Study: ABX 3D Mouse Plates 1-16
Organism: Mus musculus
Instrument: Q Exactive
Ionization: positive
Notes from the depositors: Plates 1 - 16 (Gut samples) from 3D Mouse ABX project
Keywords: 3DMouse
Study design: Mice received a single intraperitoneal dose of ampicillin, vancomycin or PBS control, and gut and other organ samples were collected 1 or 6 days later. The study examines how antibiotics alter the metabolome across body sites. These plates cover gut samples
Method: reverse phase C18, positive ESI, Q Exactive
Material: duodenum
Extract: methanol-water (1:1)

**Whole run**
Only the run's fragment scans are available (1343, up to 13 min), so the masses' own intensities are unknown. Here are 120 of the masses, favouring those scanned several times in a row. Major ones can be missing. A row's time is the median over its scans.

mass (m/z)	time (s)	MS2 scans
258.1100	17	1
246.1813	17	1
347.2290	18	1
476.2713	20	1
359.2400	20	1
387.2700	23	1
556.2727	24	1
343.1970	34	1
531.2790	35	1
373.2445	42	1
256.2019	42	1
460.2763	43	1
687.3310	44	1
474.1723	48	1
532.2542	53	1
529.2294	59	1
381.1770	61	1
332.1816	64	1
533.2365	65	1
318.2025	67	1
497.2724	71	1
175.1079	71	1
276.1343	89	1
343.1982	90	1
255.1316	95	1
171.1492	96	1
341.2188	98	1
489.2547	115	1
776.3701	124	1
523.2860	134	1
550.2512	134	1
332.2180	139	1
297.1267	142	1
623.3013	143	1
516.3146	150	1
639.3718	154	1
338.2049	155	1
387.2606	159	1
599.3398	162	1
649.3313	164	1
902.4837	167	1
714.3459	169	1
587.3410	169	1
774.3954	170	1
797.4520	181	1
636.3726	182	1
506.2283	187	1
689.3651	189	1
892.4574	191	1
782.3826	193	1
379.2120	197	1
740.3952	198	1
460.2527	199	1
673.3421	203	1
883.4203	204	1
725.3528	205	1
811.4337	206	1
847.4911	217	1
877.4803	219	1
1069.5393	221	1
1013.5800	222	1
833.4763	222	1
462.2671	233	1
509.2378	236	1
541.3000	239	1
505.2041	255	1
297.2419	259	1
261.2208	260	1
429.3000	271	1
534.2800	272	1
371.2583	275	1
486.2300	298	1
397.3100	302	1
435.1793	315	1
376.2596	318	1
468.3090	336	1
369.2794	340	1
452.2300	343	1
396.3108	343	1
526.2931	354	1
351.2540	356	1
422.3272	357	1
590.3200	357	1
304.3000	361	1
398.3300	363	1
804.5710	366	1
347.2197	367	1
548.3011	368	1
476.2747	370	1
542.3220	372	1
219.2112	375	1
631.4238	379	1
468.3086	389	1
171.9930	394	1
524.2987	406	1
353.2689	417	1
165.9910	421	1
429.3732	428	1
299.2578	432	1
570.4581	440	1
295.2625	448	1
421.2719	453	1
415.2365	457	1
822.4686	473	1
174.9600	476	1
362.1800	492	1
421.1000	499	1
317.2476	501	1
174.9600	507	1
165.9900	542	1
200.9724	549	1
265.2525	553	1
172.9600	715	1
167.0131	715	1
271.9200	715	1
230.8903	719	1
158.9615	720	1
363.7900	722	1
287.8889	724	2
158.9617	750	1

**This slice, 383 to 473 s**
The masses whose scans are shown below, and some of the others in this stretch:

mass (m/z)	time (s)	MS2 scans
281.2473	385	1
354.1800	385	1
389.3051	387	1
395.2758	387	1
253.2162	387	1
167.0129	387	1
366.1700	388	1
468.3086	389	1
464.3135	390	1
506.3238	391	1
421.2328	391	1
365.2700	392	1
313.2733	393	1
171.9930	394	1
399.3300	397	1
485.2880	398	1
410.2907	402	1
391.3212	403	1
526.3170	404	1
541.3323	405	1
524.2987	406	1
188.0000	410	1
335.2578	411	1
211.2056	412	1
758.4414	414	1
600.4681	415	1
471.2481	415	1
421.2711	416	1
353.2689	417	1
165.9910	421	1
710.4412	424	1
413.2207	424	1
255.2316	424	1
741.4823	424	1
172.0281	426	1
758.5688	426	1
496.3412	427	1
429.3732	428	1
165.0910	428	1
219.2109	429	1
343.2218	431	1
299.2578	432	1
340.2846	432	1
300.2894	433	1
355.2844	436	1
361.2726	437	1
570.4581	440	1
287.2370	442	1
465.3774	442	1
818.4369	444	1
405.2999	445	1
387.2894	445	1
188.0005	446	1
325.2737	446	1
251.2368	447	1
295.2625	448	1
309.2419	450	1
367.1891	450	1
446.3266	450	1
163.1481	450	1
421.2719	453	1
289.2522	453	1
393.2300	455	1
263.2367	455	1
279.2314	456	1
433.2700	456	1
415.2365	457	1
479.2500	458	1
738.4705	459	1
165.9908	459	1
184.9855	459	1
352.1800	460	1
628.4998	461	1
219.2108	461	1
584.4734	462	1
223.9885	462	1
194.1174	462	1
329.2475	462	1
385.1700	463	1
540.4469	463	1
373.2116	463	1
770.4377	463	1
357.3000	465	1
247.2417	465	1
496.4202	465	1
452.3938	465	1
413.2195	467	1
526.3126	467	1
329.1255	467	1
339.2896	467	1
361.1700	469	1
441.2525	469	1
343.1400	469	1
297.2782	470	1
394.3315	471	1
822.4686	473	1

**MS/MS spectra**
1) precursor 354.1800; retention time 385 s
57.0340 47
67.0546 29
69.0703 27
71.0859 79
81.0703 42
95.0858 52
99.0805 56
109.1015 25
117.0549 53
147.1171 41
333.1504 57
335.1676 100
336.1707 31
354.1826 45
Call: Fragments with one fitting formula: 147.1171 C11H15+, 117.0549 C5H9O3+, 109.1015 C8H13+, 99.0805 C6H11O+, 95.0858 C7H11+, 81.0703 C6H9+, 71.0859 C5H11+, 69.0703 C5H9+, 67.0546 C5H7+, 57.0340 C3H5O+.

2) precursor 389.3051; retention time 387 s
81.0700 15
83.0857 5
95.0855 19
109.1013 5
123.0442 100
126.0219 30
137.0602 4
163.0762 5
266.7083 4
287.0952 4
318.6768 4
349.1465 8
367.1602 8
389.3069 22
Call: The ion is C25H41O3+. Confidence 0.98.
Fragment ions: m/z 81.0700 C6H9+ | m/z 83.0857 C6H11+ | m/z 95.0855 C7H11+ | m/z 109.1013 C8H13+ | m/z 123.0442 C7H7O2+ | m/z 137.0602 C8H9O2+ | m/z 163.0762 C10H11O2+ | m/z 389.3069 C25H41O3+ precursor
Possible structures for C25H40O3 [M+H]+ (probability): 1-(3,5-dihydroxyphenyl)nonadec-10-en-2-one, CCCCCCCCC=CCCCCCCCC(=O)Cc1cc(O)cc(O)c1: 0.13 | something else: 0.87

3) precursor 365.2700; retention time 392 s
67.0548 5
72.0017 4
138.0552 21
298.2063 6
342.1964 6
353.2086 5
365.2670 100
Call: Best ion formula, uncertain: C22H37O4+. This scan alone may not settle the call.

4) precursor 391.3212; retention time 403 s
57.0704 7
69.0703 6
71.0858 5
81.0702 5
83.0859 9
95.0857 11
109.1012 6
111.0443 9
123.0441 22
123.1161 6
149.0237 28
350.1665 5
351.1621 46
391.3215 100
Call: The ion is C25H43O3+. This scan alone may not settle the call. Confidence 0.95.
Fragment ions: m/z 57.0704 C4H9+ | m/z 69.0703 C5H9+ | m/z 71.0858 C5H11+ | m/z 81.0702 C6H9+ | m/z 83.0859 C6H11+ | m/z 95.0857 C7H11+ | m/z 109.1012 C8H13+ | m/z 111.0443 C6H7O2+ | m/z 123.0441 C7H7O2+ | m/z 123.1161 C9H15+ | m/z 391.3215 C25H43O3+ precursor
Possible structures for C25H42O3 [M+H]+ (probability): 1-(3,5-dihydroxyphenyl)nonadecan-2-one, CCCCCCCCCCCCCCCCCC(=O)Cc1cc(O)cc(O)c1: 0.08 | OCCCCCCCCCCC=CCCCCCCCc1cc(O)cc(O)c1 (in silico): 0.03 | something else: 0.89

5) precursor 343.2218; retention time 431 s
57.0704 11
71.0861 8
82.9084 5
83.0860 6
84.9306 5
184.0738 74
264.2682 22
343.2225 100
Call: Fragments with one fitting formula: 83.0860 C6H11+, 71.0861 C5H11+, 57.0704 C4H9+.

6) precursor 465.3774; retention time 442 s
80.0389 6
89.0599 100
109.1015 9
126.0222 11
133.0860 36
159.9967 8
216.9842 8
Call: Best ion formula, uncertain: C25H53O7+. Confidence 0.59.
Fragment ions: m/z 109.1015 C8H13+
Possible structures for C25H52O7 [M+H]+ (probability): CCCCCCCCCCCCCOCCOCCOCCOCCOCCOCCO: 0.16 | something else: 0.84

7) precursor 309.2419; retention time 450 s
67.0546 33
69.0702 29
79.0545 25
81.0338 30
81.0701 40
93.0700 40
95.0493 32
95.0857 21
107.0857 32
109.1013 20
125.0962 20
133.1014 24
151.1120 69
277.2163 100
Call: Likely the lipid FA 18:3;O methyl ester (C19H32O3, [M+H]+). Confidence 0.75.
Fragment ions: m/z 67.0546 C5H7+ | m/z 69.0702 C5H9+ | m/z 79.0545 C6H7+ | m/z 81.0338 C5H5O+ | m/z 81.0701 C6H9+ | m/z 93.0700 C7H9+ | m/z 95.0493 C6H7O+ | m/z 95.0857 C7H11+ | m/z 107.0857 C8H11+ | m/z 109.1013 C8H13+ | m/z 125.0962 C8H13O+ | m/z 133.1014 C10H13+ | m/z 151.1120 C10H15O+ | m/z 277.2163 C18H29O2+ loss of CH4O

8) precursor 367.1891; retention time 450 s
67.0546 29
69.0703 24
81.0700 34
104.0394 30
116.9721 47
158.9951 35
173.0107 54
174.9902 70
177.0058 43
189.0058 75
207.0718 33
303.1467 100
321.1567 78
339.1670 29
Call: Fragments with one fitting formula: 81.0700 C6H9+, 69.0703 C5H9+, 67.0546 C5H7+.

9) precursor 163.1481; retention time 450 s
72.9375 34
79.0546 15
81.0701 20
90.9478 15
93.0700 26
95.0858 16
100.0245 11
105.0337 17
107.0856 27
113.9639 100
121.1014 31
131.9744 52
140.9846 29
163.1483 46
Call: Best ion formula, uncertain: C12H19+. Much of the strong signal is not assigned to this ion.

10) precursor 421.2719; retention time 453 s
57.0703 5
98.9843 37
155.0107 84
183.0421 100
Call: Best ion formula, uncertain: C21H42O6P+. Confidence 0.58.
Fragment ions: m/z 57.0703 C4H9+ | m/z 98.9843 H4O4P+ | m/z 155.0107 C3H8O5P+ | m/z 183.0421 C5H12O5P+

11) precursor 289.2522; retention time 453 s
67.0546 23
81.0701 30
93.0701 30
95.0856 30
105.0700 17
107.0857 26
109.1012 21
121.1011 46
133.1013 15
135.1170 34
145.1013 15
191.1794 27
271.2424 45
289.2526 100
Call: C20H33O+; most likely C20H34O2 as [M+H-H2O]+. No structure assigned. Confidence 0.84. Class: Fatty Acyls.
Fragment ions: m/z 67.0546 C5H7+ | m/z 81.0701 C6H9+ | m/z 93.0701 C7H9+ | m/z 95.0856 C7H11+ | m/z 105.0700 C8H9+ | m/z 107.0857 C8H11+ | m/z 109.1012 C8H13+ | m/z 121.1011 C9H13+ | m/z 133.1013 C10H13+ | m/z 135.1170 C10H15+ | m/z 145.1013 C11H13+ | m/z 191.1794 C14H23+ loss of C6H10O | m/z 271.2424 C20H31+ loss of H2O | m/z 289.2526 C20H33O+ precursor

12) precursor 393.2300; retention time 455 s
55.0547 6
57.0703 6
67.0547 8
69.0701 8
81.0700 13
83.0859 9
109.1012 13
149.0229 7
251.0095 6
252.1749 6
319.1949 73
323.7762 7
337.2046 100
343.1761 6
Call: Ranked ion formulas (unconfirmed): C19H37O6S+, score 0.14. Fragments with one fitting formula: 109.1012 C8H13+, 83.0859 C6H11+, 81.0700 C6H9+, 69.0701 C5H9+, 67.0547 C5H7+, 57.0703 C4H9+, 55.0547 C4H7+.

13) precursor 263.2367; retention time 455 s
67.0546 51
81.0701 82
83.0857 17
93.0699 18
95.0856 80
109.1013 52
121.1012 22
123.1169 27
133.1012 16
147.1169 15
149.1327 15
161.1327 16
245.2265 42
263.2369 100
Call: The ion is C18H31O+. Confidence 1.00. Class: Fatty Acyls.
Fragment ions: m/z 67.0546 C5H7+ | m/z 81.0701 C6H9+ | m/z 83.0857 C6H11+ | m/z 93.0699 C7H9+ | m/z 95.0856 C7H11+ | m/z 109.1013 C8H13+ | m/z 121.1012 C9H13+ | m/z 123.1169 C9H15+ | m/z 133.1012 C10H13+ | m/z 147.1169 C11H15+ | m/z 149.1327 C11H17+ | m/z 161.1327 C12H17+ | m/z 245.2265 C18H29+ loss of H2O | m/z 263.2369 C18H31O+ precursor

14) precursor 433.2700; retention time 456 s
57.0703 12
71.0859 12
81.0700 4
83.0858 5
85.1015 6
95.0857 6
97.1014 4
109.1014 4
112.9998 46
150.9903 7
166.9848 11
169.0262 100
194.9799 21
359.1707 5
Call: Best ion formula, uncertain: C20H43NaO6P+. This ion alone may not settle the call.

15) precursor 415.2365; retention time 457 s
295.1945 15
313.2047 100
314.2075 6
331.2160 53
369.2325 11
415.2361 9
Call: Ranked ion formulas (unconfirmed): C19H35N4O4S+, score 0.20. Losses from the precursor: CH2O2 to 369.2325.

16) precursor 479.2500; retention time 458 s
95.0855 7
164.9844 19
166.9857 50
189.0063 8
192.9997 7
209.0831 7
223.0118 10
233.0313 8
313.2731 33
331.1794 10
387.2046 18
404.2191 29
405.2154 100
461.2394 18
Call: Losses from the precursor: H2O to 461.2394, C2H5NO2 to 404.2191. Fragments with one fitting formula: 95.0855 C7H11+.

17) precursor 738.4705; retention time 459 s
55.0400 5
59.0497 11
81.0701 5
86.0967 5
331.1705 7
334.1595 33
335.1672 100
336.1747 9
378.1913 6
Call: Ranked ion formulas (unconfirmed): C40H69NO9P+, score 0.36. Fragments with one fitting formula: 86.0967 C5H12N+, 81.0701 C6H9+, 59.0497 C3H7O+.

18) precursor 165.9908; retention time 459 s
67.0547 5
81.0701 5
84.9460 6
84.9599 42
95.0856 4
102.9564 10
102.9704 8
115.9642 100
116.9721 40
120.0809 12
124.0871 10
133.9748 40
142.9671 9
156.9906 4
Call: Reads as inorganic or metal-containing ion. Confidence 0.80.

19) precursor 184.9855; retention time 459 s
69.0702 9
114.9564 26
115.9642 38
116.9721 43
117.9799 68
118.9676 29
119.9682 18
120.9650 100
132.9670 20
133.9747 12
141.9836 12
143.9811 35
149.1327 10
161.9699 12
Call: Reads as inorganic or metal-containing ion. This scan alone may not settle the call. Confidence 0.78.

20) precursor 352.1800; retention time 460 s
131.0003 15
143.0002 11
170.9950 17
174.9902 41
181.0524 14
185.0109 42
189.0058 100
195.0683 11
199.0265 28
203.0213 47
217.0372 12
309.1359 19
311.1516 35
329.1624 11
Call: Reads as metal adduct ion. Confidence 0.76.

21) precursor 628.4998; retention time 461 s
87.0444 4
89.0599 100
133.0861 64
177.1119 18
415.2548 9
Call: [M+NH4]+ of C32H66O10; a weak lead is CCCCCCCCCCCCCCOCCOCCOCCOCCOCCOCCOCCOCCOCCO or something close to it. Confidence 0.66. Class: Organooxygen compounds.
Fragment ions: m/z 87.0444 C4H7O2+ | m/z 89.0599 C4H9O2+ | m/z 133.0861 C6H13O3+ | m/z 177.1119 C8H17O4+ | m/z 415.2548 C18H39O10+

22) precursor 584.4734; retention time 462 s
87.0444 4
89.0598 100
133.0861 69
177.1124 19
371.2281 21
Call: [M+NH4]+ of C30H62O9; a weak lead is CCCCCCCCCCCCCCOCCOCCOCCOCCOCCOCCOCCOCCO or something close to it. Confidence 0.60. Class: Organooxygen compounds.
Fragment ions: m/z 87.0444 C4H7O2+ | m/z 89.0598 C4H9O2+ | m/z 133.0861 C6H13O3+ | m/z 177.1124 C8H17O4+ | m/z 371.2281 C16H35O9+

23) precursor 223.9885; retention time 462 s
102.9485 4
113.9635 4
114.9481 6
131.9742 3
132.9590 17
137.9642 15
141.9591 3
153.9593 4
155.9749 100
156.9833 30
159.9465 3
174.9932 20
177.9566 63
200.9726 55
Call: Reads as inorganic or metal-containing ion. Confidence 0.80.

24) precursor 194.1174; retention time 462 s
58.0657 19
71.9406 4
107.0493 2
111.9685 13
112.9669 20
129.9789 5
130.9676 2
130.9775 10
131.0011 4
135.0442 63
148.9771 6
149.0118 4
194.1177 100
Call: C11H16NO2+; most likely C11H16NO2 as [M]+. No structure assigned. Confidence 0.73.
Fragment ions: m/z 58.0657 C3H8N+ | m/z 135.0442 C8H7O2+ loss of C3H9N | m/z 194.1177 C11H16NO2+ precursor
Possible structures for C11H16NO2 [M]+ (probability): (4-carboxyphenyl)methyl-trimethylazanium, C[N+](C)(C)Cc1ccc(C(=O)O)cc1: 0.51 | something else: 0.49

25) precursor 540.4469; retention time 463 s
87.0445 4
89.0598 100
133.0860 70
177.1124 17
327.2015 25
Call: [M+NH4]+ of C28H58O8; a weak lead is CCCCCCCCCCCCCCOCCOCCOCCOCCOCCOCCOCCO or something close to it. Confidence 0.61. Class: Organooxygen compounds.
Fragment ions: m/z 327.2015 C14H31O8+

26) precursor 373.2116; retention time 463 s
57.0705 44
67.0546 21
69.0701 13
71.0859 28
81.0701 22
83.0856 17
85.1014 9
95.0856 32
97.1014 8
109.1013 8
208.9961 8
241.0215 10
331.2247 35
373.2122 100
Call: Fragments with one fitting formula: 109.1013 C8H13+, 97.1014 C7H13+, 95.0856 C7H11+, 85.1014 C6H13+, 83.0856 C6H11+, 81.0701 C6H9+, 71.0859 C5H11+, 69.0701 C5H9+, 67.0546 C5H7+, 57.0705 C4H9+.

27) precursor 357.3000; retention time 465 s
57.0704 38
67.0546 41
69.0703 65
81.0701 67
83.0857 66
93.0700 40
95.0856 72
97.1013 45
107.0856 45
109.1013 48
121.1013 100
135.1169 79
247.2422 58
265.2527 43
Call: A weak lead: MG 18:1, C21H40O4, [M+H]+. Confidence 0.51.
Fragment ions: m/z 57.0704 C4H9+ | m/z 67.0546 C5H7+ | m/z 69.0703 C5H9+ | m/z 81.0701 C6H9+ | m/z 83.0857 C6H11+ | m/z 93.0700 C7H9+ | m/z 95.0856 C7H11+ | m/z 97.1013 C7H13+ | m/z 107.0856 C8H11+ | m/z 109.1013 C8H13+ | m/z 121.1013 C9H13+ | m/z 135.1169 C10H15+ | m/z 247.2422 C18H31+ | m/z 265.2527 C18H33O+ loss of C3H8O3

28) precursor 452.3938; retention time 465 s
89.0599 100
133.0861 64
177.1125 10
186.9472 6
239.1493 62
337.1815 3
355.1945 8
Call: Likely CCCCCCCCCCCCCCOCCOCCOCCOCCOCCO or a close isomer (C24H50O6, [M+NH4]+). Confidence 0.74. Class: Organooxygen compounds.
Fragment ions: m/z 239.1493 C10H23O6+

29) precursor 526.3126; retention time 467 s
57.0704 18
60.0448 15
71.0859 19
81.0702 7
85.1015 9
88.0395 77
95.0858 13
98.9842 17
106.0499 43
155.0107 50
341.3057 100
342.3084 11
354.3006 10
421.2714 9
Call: A weak lead: LPS 18:0, C24H48NO9P, [M+H]+. Confidence 0.70.
Fragment ions: m/z 57.0704 C4H9+ | m/z 60.0448 C2H6NO+ | m/z 71.0859 C5H11+ | m/z 81.0702 C6H9+ | m/z 85.1015 C6H13+ | m/z 88.0395 C3H6NO2+ | m/z 95.0858 C7H11+ | m/z 98.9842 H4O4P+ | m/z 106.0499 C3H8NO3+ | m/z 155.0107 C3H8O5P+ | m/z 341.3057 C21H41O3+ | m/z 354.3006 C21H40NO3+ | m/z 421.2714 C21H42O6P+

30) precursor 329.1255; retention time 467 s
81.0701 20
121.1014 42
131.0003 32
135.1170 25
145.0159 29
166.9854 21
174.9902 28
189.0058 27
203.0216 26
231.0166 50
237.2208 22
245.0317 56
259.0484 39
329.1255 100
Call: Fragments with one fitting formula: 135.1170 C10H15+, 121.1014 C9H13+, 81.0701 C6H9+.

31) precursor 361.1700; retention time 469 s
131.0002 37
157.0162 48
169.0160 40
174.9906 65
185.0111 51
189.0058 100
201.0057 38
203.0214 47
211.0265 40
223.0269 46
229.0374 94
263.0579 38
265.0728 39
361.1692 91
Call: Likely nickel adduct ion: NiC17H35O2S+. Confidence 0.69.

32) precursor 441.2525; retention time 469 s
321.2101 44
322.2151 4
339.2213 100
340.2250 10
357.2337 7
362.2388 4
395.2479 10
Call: Ranked ion formulas (unconfirmed): C20H43O6P2+, score 0.41; C21H37N4O4S+, score 0.27. Losses from the precursor: CH2O2 to 395.2479.

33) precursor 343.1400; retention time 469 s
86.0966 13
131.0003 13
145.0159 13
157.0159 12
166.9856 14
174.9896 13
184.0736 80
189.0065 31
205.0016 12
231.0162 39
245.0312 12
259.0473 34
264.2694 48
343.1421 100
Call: Fragments with one fitting formula: 86.0966 C5H12N+.

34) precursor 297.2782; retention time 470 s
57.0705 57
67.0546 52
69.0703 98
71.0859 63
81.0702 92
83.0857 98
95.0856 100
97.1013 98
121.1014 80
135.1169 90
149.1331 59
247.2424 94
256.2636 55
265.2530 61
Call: A weak lead: FA 18:1 methyl ester, C19H36O2, [M+H]+. Confidence 0.64.
Fragment ions: m/z 57.0705 C4H9+ | m/z 67.0546 C5H7+ | m/z 69.0703 C5H9+ | m/z 71.0859 C5H11+ | m/z 81.0702 C6H9+ | m/z 83.0857 C6H11+ | m/z 95.0856 C7H11+ | m/z 97.1013 C7H13+ | m/z 121.1014 C9H13+ | m/z 135.1169 C10H15+ | m/z 149.1331 C11H17+ | m/z 247.2424 C18H31+ | m/z 265.2530 C18H33O+ loss of CH4O

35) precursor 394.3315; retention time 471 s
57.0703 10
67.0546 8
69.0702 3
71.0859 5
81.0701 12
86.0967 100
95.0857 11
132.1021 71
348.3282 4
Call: A weak lead: FA 18:2 amide of leucine, C24H43NO3, [M+H]+. Confidence 0.62.
Fragment ions: m/z 57.0703 C4H9+ | m/z 67.0546 C5H7+ | m/z 71.0859 C5H11+ | m/z 81.0701 C6H9+ | m/z 86.0967 C5H12N+ | m/z 95.0857 C7H11+ | m/z 132.1021 C6H14NO2+ | m/z 348.3282 C23H42NO+ loss of CH2O2

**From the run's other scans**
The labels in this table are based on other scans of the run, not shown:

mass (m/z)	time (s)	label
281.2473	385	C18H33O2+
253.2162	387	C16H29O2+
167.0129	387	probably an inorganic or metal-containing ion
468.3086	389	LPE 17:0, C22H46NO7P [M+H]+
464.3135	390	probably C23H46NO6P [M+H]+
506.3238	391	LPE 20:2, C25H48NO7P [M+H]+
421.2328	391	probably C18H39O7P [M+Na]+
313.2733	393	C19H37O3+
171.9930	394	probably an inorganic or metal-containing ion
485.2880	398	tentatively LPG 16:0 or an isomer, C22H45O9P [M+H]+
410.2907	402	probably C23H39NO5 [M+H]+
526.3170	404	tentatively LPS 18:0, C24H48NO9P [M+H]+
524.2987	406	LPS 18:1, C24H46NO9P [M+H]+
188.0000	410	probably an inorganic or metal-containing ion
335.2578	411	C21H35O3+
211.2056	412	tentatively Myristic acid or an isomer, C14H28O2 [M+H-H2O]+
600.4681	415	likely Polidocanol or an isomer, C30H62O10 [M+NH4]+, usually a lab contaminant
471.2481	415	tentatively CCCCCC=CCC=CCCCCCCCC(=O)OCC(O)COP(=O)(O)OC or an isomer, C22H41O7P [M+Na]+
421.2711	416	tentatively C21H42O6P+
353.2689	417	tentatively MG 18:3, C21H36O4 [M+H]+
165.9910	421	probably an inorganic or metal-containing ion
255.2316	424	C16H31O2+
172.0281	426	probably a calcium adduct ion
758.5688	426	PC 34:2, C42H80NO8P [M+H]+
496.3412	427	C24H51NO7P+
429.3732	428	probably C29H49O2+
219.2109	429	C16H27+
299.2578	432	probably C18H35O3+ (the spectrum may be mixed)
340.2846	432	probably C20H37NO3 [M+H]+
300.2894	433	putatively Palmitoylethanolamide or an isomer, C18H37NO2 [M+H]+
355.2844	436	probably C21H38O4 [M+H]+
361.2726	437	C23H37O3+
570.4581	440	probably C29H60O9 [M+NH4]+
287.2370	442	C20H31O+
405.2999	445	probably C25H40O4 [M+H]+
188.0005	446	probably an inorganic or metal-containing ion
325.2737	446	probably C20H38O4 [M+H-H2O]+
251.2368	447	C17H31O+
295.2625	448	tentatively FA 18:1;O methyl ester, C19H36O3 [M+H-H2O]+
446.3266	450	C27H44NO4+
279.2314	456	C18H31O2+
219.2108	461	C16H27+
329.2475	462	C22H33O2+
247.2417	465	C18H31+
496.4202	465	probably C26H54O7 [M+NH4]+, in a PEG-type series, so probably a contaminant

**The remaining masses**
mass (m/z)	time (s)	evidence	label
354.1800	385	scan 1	unknown
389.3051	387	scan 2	C25H41O3+
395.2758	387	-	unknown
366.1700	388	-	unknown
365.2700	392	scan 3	tentatively C22H37O4+
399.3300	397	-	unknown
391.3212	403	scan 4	probably C25H43O3+
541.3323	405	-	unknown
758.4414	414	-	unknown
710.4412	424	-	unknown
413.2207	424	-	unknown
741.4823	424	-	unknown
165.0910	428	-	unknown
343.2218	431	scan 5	unknown
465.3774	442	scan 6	tentatively C25H53O7+
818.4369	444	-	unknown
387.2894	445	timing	probably [M+H-H2O]+ of the molecule that gives 405.2999 (C25H40O4)
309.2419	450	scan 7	likely FA 18:3;O methyl ester, C19H32O3 [M+H]+
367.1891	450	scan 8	unknown
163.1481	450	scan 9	tentatively C12H19+ (the spectrum may be mixed)
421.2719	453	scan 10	tentatively C21H42O6P+
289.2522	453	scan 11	probably C20H34O2 [M+H-H2O]+
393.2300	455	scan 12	unknown
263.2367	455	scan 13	C18H31O+
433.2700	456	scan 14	tentatively C20H43NaO6P+
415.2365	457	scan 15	unknown
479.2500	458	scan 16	unknown
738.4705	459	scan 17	unknown
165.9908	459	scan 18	probably an inorganic or metal-containing ion
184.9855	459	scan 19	probably an inorganic or metal-containing ion
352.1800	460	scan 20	probably a metal adduct ion
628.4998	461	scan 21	tentatively CCCCCCCCCCCCCCOCCOCCOCCOCCOCCOCCOCCOCCOCCO or an isomer, C32H66O10 [M+NH4]+, usually a lab contaminant
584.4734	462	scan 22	tentatively CCCCCCCCCCCCCCOCCOCCOCCOCCOCCOCCOCCOCCO or an isomer, C30H62O9 [M+NH4]+, usually a lab contaminant
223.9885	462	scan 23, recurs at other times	probably an inorganic or metal-containing ion (perhaps background, or a peak's tail)
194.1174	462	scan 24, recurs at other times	probably C11H16NO2 [M]+ (perhaps background, or a peak's tail)
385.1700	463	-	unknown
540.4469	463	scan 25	tentatively CCCCCCCCCCCCCCOCCOCCOCCOCCOCCOCCOCCO or an isomer, C28H58O8 [M+NH4]+, usually a lab contaminant
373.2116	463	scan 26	unknown
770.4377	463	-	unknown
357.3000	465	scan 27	tentatively MG 18:1, C21H40O4 [M+H]+
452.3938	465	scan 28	likely CCCCCCCCCCCCCCOCCOCCOCCOCCOCCO or an isomer, C24H50O6 [M+NH4]+, usually a lab contaminant
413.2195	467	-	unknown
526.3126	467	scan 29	tentatively LPS 18:0, C24H48NO9P [M+H]+
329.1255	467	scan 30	unknown
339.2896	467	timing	probably [M+H-H2O]+ of the molecule that gives 357.3000 (tentatively MG 18:1)
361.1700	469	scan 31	probably a nickel adduct ion
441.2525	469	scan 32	unknown
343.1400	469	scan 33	unknown
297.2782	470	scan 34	tentatively FA 18:1 methyl ester, C19H36O2 [M+H]+
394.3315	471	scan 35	tentatively FA 18:2 amide of leucine, C24H43NO3 [M+H]+
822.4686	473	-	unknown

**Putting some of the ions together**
- At 445 s, 2 masses probably come from one molecule, C25H40O4: 405.2999 [M+H]+ and 387.2894 [M+H-H2O]+.
- At 465 s, 2 masses probably come from one molecule, tentatively MG 18:1 (C21H40O4): 357.3000 [M+H]+ and 339.2896 [M+H-H2O]+.